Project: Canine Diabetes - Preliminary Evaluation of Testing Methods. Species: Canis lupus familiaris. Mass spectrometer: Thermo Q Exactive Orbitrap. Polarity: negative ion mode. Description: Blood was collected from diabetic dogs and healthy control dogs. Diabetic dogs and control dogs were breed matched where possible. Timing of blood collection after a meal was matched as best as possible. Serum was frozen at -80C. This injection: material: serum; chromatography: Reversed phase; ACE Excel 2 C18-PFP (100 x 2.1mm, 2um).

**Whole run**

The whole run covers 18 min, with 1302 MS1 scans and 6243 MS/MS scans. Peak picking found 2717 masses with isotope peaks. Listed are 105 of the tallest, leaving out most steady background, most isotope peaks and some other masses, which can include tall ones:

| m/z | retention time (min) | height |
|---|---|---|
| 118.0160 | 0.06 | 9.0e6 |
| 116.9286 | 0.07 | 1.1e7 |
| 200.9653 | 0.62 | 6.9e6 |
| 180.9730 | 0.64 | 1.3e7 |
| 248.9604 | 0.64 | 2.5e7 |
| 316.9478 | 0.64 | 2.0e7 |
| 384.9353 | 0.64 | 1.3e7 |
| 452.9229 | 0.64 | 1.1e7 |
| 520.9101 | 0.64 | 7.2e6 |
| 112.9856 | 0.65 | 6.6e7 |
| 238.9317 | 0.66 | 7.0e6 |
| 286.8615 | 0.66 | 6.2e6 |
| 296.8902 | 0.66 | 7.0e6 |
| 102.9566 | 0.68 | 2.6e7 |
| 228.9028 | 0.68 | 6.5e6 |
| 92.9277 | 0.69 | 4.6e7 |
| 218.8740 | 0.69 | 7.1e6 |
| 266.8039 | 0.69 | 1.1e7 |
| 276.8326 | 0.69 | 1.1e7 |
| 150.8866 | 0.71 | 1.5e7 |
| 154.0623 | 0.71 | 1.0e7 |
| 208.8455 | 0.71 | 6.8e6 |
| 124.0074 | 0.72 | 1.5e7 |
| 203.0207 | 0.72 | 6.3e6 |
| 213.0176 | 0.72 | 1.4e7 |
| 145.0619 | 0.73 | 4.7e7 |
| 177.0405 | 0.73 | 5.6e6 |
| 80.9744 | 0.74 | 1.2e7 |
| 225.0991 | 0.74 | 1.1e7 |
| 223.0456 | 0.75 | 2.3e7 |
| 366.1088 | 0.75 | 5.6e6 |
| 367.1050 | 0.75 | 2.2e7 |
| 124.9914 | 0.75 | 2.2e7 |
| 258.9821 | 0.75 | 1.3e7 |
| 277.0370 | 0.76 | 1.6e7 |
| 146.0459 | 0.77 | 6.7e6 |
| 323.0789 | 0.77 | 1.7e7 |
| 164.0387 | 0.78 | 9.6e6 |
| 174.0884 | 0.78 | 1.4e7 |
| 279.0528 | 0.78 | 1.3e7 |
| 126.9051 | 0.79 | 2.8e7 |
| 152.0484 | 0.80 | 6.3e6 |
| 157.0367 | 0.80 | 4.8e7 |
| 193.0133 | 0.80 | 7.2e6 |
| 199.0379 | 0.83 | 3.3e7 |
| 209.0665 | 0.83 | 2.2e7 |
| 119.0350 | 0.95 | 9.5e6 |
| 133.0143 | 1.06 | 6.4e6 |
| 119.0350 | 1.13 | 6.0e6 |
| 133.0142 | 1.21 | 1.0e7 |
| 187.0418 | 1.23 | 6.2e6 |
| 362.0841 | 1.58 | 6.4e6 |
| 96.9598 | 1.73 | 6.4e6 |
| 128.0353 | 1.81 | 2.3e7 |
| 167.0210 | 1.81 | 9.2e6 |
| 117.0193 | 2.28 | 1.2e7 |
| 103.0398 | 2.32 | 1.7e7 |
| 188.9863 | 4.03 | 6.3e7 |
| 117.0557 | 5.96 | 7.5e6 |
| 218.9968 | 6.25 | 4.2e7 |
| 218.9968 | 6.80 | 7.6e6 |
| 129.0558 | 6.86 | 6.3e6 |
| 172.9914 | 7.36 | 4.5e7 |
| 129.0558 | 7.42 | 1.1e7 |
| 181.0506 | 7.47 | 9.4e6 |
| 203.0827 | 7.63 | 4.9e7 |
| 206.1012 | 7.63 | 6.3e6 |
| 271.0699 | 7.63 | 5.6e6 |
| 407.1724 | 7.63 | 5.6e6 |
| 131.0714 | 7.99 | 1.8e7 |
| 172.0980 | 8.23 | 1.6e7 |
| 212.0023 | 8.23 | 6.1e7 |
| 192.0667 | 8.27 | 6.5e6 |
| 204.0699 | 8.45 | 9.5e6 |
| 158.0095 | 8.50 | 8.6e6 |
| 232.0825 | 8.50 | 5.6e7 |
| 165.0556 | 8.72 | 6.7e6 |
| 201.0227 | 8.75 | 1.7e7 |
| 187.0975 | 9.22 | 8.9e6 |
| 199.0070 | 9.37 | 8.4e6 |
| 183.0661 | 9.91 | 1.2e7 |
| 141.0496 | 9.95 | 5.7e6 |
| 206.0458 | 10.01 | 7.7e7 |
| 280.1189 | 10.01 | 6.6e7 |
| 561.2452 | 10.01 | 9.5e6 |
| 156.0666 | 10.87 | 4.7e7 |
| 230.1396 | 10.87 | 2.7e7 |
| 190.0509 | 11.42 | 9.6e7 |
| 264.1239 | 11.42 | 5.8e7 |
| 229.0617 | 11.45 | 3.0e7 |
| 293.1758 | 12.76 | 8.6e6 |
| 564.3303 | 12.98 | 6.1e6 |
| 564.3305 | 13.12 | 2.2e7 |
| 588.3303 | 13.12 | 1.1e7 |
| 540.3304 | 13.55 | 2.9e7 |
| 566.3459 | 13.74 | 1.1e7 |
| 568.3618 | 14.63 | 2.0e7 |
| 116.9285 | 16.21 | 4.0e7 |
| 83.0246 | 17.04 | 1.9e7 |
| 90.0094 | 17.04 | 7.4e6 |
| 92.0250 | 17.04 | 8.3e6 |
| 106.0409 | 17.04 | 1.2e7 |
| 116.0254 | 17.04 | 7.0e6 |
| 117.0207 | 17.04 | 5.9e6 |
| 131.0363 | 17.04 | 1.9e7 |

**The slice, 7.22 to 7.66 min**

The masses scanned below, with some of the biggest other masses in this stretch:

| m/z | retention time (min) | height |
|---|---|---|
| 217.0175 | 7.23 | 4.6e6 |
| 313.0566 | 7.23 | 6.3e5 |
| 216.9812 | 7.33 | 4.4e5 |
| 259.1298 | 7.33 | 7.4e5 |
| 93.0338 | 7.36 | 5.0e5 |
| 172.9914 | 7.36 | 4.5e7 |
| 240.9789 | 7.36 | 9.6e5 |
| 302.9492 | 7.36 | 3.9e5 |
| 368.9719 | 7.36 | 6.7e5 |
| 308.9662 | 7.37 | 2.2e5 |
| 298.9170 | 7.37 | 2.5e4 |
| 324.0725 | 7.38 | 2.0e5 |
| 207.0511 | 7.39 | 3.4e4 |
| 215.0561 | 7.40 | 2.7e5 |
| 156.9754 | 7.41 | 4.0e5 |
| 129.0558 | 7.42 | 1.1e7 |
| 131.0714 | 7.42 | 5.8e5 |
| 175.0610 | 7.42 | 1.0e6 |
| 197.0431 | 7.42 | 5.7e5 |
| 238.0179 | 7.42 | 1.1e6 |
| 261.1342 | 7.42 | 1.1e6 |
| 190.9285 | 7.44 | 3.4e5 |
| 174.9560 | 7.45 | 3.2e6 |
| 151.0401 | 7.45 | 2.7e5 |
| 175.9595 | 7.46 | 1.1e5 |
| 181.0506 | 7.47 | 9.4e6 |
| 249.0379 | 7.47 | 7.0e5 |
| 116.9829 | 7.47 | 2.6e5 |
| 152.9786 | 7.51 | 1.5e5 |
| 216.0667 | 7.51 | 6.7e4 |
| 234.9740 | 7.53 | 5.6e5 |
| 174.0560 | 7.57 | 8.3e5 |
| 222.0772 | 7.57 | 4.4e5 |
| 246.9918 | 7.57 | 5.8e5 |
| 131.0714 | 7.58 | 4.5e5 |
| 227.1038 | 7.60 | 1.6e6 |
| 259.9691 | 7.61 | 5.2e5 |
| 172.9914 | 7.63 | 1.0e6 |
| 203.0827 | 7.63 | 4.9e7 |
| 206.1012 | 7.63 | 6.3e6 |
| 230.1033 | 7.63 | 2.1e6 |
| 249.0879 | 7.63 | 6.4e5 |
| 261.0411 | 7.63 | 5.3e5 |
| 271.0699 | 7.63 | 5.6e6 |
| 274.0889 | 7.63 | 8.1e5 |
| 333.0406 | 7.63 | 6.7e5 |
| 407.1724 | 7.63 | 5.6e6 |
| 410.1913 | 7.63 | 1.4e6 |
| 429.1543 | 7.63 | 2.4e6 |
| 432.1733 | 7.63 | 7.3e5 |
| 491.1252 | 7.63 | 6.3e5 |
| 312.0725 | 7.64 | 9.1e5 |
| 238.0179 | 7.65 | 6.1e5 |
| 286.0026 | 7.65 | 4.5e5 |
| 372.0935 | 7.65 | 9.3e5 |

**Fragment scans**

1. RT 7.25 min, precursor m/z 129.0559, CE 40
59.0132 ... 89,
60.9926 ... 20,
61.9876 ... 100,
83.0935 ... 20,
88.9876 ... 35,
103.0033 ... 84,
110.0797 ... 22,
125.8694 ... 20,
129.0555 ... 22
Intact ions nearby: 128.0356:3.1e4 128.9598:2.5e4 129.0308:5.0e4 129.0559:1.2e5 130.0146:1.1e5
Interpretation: Composition C6H9O3-; not identified further. This scan alone may not settle the call. Much of the strong signal is not assigned to this ion. The spectrum may be mixed.

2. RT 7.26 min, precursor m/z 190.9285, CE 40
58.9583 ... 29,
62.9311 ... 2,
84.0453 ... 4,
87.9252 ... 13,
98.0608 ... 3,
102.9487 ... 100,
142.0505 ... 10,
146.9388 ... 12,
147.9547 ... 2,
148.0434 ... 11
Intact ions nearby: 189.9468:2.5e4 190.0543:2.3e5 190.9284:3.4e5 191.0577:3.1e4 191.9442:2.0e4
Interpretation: Likely inorganic or metal-containing ion. Estimated probability 0.80.

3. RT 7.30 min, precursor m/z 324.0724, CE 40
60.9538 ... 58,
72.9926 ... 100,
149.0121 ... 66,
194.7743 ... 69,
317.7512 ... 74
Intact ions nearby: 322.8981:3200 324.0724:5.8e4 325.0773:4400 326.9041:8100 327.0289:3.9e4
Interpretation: Best ion formula, uncertain: C14H14NO8-. Much of the strong signal is not assigned to this ion.

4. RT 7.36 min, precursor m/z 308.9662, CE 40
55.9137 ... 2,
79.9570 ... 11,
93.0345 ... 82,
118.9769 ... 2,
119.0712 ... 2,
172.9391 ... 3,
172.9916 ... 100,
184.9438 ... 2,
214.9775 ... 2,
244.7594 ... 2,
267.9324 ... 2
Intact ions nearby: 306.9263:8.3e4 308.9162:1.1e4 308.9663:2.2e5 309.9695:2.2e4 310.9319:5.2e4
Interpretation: Ranked ion formulas (unconfirmed): C13H7Cl2N2OS- 0.10.

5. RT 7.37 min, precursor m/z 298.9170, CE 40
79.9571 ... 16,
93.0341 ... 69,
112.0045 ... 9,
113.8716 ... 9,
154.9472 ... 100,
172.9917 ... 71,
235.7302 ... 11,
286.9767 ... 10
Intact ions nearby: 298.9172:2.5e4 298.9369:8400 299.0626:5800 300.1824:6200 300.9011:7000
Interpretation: Likely inorganic or metal-containing ion. This scan alone may not settle the call. Estimated probability 0.78.

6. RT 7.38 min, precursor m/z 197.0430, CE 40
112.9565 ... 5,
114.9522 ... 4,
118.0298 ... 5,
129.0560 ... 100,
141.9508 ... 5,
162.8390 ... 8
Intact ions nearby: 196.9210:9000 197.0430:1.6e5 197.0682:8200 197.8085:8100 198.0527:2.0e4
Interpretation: Appears at about the same time as scan 1, and together they fit one molecule, C6H10O3, as [M-H]- there and [M-H+HCOONa]- here. The ion is then C7H10NaO5-.
Fragment ions:
  129.0560 = C6H9O3- loss of CHNaO2

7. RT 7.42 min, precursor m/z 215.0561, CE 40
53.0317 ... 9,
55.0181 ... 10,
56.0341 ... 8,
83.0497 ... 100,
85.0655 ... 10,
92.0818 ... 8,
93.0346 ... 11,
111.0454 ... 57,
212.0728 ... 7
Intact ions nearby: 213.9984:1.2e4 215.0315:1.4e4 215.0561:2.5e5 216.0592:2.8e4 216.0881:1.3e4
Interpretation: Ion C9H11O6-, likely [M-H]- of C9H12O6; structure open. Estimated probability 0.92.
Structure candidates for C9H12O6 [M-H]-, most likely first:
  CC(=O)OCCCC(=CC(=O)O)C(=O)O (in silico): 0.09
  C=CCC1(O)C(=O)OC2C(O)COC21O: 0.03
  not listed: 0.88
Fragment ions:
  55.0181 = C3H3O-
  83.0497 = C5H7O-
  85.0655 = C5H9O-
  93.0346 = C6H5O-
  111.0454 = C6H7O2-

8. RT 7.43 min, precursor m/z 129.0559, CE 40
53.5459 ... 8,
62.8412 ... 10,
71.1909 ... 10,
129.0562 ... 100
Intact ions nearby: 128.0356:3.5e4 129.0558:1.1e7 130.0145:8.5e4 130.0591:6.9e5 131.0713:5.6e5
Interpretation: Comes out with scan 6, and the two masses fit one molecule, C6H10O3, as [M-H+HCOONa]- there and [M-H]- here. The ion is then C6H9O3-.

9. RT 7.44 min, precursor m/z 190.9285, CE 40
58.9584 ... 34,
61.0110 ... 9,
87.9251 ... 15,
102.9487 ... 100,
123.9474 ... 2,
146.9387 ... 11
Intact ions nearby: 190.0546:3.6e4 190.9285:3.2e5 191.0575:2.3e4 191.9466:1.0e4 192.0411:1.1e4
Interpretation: Likely inorganic or metal-containing ion. Estimated probability 0.80.

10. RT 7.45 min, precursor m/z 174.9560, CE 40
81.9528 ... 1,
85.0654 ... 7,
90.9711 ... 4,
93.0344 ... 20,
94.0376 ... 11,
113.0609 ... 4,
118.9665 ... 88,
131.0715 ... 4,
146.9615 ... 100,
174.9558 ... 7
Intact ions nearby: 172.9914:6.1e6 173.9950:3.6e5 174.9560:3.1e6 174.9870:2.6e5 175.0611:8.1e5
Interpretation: Likely inorganic or metal-containing ion. Estimated probability 0.80.

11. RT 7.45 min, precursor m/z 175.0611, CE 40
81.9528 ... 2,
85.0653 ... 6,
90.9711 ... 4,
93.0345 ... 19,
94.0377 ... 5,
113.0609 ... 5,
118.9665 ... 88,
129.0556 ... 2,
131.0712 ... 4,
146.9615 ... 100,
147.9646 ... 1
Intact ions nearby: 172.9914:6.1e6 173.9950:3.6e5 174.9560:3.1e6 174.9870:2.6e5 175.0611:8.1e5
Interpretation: Appears at about the same time as scan 6, and together they fit one molecule, C6H10O3, as [M-H+HCOONa]- there and [M+HCOO]- here. The ion is then C7H11O5-.

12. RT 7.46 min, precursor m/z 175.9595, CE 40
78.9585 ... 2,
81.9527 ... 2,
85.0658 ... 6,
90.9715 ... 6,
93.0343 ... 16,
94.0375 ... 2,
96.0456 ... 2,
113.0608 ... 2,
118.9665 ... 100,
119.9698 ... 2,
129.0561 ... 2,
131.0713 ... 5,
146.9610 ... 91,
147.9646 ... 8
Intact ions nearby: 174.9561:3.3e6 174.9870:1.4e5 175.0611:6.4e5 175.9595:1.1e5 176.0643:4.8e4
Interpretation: Likely inorganic or metal-containing ion. Estimated probability 0.80.

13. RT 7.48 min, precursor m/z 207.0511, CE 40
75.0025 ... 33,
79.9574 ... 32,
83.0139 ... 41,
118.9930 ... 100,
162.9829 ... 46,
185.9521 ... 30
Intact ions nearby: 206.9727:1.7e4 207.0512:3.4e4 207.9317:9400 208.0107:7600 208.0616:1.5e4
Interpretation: Composition C7H11O7-; not identified further. This scan alone may not settle the call. Much of the strong signal is not assigned to this ion.

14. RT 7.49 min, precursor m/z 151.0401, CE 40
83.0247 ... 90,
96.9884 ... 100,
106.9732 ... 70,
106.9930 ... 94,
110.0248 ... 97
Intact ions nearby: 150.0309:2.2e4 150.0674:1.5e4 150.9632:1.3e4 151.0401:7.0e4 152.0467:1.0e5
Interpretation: Best ion formula, uncertain: C8H7O3-. Much of the strong signal is not assigned to this ion.

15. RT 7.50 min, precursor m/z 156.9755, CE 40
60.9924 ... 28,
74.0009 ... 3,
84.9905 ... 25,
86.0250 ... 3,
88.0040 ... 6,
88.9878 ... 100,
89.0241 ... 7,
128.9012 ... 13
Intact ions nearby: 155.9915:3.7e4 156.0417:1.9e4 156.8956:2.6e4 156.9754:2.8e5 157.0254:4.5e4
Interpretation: Probably not a sample metabolite as such: magnesium adduct ion, MgC5H2O3Na-. Estimated probability 0.51.

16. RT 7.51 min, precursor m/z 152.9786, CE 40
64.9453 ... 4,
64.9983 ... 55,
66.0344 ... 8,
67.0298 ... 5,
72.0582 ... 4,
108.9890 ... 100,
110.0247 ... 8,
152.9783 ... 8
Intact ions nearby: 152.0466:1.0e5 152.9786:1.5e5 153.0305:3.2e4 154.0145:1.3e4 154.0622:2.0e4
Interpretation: Likely inorganic or metal-containing ion. This scan alone may not settle the call. Estimated probability 0.75.

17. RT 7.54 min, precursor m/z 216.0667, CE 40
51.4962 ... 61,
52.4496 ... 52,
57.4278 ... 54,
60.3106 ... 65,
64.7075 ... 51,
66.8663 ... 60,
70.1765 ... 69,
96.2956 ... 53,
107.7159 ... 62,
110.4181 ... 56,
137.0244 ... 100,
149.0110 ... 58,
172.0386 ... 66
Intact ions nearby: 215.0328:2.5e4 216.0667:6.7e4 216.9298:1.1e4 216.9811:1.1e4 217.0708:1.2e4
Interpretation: Best ion formula, uncertain: C12H10NO3-. This scan alone may not settle the call. Much of the strong signal is not assigned to this ion.

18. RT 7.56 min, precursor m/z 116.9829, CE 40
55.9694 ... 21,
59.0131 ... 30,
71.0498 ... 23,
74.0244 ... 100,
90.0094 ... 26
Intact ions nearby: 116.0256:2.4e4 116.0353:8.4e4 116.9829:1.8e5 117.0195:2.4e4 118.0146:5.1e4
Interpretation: Best ion formula, uncertain: C3HO5-. Much of the strong signal is not assigned to this ion.

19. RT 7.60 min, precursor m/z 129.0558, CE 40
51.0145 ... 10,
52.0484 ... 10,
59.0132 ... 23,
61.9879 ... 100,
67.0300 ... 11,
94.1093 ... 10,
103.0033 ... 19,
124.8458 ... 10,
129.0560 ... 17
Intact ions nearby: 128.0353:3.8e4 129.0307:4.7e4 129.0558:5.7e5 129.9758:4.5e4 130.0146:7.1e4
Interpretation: This mass peaks at the same time as that of scan 6, and the two masses fit one molecule, C6H10O3, as [M-H+HCOONa]- there and [M-H]- here. The ion is then C6H9O3-.

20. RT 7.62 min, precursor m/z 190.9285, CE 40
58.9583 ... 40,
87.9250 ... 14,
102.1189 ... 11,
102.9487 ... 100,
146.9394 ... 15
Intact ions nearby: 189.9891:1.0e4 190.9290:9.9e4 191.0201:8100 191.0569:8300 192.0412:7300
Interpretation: Likely inorganic or metal-containing ion. Estimated probability 0.80.

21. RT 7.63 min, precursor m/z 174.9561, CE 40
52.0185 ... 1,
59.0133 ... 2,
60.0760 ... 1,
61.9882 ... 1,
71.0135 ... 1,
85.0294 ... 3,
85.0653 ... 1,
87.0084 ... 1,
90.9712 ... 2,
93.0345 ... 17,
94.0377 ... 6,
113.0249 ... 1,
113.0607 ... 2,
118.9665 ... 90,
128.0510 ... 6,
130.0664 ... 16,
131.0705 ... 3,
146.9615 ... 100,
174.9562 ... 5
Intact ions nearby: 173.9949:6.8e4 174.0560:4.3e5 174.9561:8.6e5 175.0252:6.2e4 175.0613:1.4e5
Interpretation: Likely inorganic or metal-containing ion. Estimated probability 0.80.

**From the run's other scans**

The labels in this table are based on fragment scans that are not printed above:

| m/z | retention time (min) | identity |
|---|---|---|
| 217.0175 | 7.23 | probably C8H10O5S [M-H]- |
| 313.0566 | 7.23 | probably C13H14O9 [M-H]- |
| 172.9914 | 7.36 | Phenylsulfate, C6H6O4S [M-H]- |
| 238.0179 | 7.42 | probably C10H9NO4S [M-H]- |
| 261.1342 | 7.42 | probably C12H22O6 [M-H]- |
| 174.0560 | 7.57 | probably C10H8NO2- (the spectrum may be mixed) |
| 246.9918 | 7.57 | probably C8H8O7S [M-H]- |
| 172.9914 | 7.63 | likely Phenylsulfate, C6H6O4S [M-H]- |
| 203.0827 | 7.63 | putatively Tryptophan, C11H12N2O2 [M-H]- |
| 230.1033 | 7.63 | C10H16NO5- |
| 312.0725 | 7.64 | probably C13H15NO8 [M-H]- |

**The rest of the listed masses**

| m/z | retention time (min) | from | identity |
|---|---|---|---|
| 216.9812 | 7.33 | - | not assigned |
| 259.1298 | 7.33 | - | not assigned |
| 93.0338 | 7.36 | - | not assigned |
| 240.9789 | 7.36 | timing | probably [M-H+HCOONa]- of the molecule that gives 172.9914 (Phenylsulfate) |
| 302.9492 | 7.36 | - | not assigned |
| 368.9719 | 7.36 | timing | probably [2M+Na-2H]- of the molecule that gives 172.9914 (Phenylsulfate) |
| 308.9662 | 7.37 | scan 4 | not assigned |
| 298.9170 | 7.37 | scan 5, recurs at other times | probably an inorganic or metal-containing ion (perhaps background, or a peak's tail) |
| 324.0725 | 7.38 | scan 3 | tentatively C14H14NO8- (the spectrum may be mixed) |
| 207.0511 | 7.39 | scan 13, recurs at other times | probably C7H11O7- (the spectrum may be mixed) (perhaps background, or a peak's tail) |
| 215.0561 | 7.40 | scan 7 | probably C9H12O6 [M-H]- |
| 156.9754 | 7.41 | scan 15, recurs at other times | probably a magnesium adduct ion (perhaps background, or a peak's tail) |
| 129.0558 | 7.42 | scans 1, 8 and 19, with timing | probably [M-H]- of the molecule that gives 197.0431 (C6H10O3) |
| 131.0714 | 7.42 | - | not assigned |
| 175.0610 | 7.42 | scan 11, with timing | probably [M+HCOO]- of the molecule that gives 197.0431 (C6H10O3) |
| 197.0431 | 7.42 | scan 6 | probably C6H10O3 [M-H+HCOONa]- |
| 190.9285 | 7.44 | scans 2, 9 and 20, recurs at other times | probably an inorganic or metal-containing ion (perhaps background, or a peak's tail) |
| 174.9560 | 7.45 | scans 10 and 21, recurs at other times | probably an inorganic or metal-containing ion (perhaps background, or a peak's tail) |
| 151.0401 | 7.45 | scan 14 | tentatively C8H7O3- (the spectrum may be mixed) |
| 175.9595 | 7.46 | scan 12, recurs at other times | probably an inorganic or metal-containing ion (perhaps background, or a peak's tail) |
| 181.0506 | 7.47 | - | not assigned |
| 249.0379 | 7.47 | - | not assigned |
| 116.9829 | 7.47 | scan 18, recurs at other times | tentatively C3HO5- (the spectrum may be mixed) (perhaps background, or a peak's tail) |
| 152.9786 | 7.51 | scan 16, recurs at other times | probably an inorganic or metal-containing ion (perhaps background, or a peak's tail) |
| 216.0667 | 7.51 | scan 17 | tentatively C12H10NO3- (the spectrum may be mixed) |
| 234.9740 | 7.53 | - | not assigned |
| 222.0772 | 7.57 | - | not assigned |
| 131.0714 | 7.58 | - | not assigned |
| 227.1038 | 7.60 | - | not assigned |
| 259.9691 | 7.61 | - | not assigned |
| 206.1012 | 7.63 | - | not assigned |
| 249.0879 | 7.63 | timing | probably [M+HCOO]- of the molecule that gives 203.0827 (putatively Tryptophan) |
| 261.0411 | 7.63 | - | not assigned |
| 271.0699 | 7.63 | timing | probably [M-H+HCOONa]- of the molecule that gives 203.0827 (putatively Tryptophan) |
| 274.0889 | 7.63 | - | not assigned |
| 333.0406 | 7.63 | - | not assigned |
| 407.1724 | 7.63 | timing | probably [2M-H]- of the molecule that gives 203.0827 (putatively Tryptophan) |
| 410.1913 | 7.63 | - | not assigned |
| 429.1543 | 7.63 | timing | probably [2M+Na-2H]- of the molecule that gives 203.0827 (putatively Tryptophan) |
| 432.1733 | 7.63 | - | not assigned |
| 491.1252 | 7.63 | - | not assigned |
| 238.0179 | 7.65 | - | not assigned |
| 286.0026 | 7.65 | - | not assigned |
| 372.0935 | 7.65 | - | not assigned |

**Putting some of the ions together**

- At 7.36 min, 3 masses probably come from one molecule, Phenylsulfate (C6H6O4S): 172.9914 [M-H]-, 240.9789 [M-H+HCOONa]- and 368.9719 [2M+Na-2H]-.
- At 7.42 min, 3 masses probably come from one molecule, C6H10O3: 197.0431 [M-H+HCOONa]-, 129.0558 [M-H]- and 175.0610 [M+HCOO]-.
- At 7.63 min, 5 masses probably come from one molecule, putatively Tryptophan (C11H12N2O2): 203.0827 [M-H]-, 249.0879 [M+HCOO]-, 271.0699 [M-H+HCOONa]-, 407.1724 [2M-H]- and 429.1543 [2M+Na-2H]-.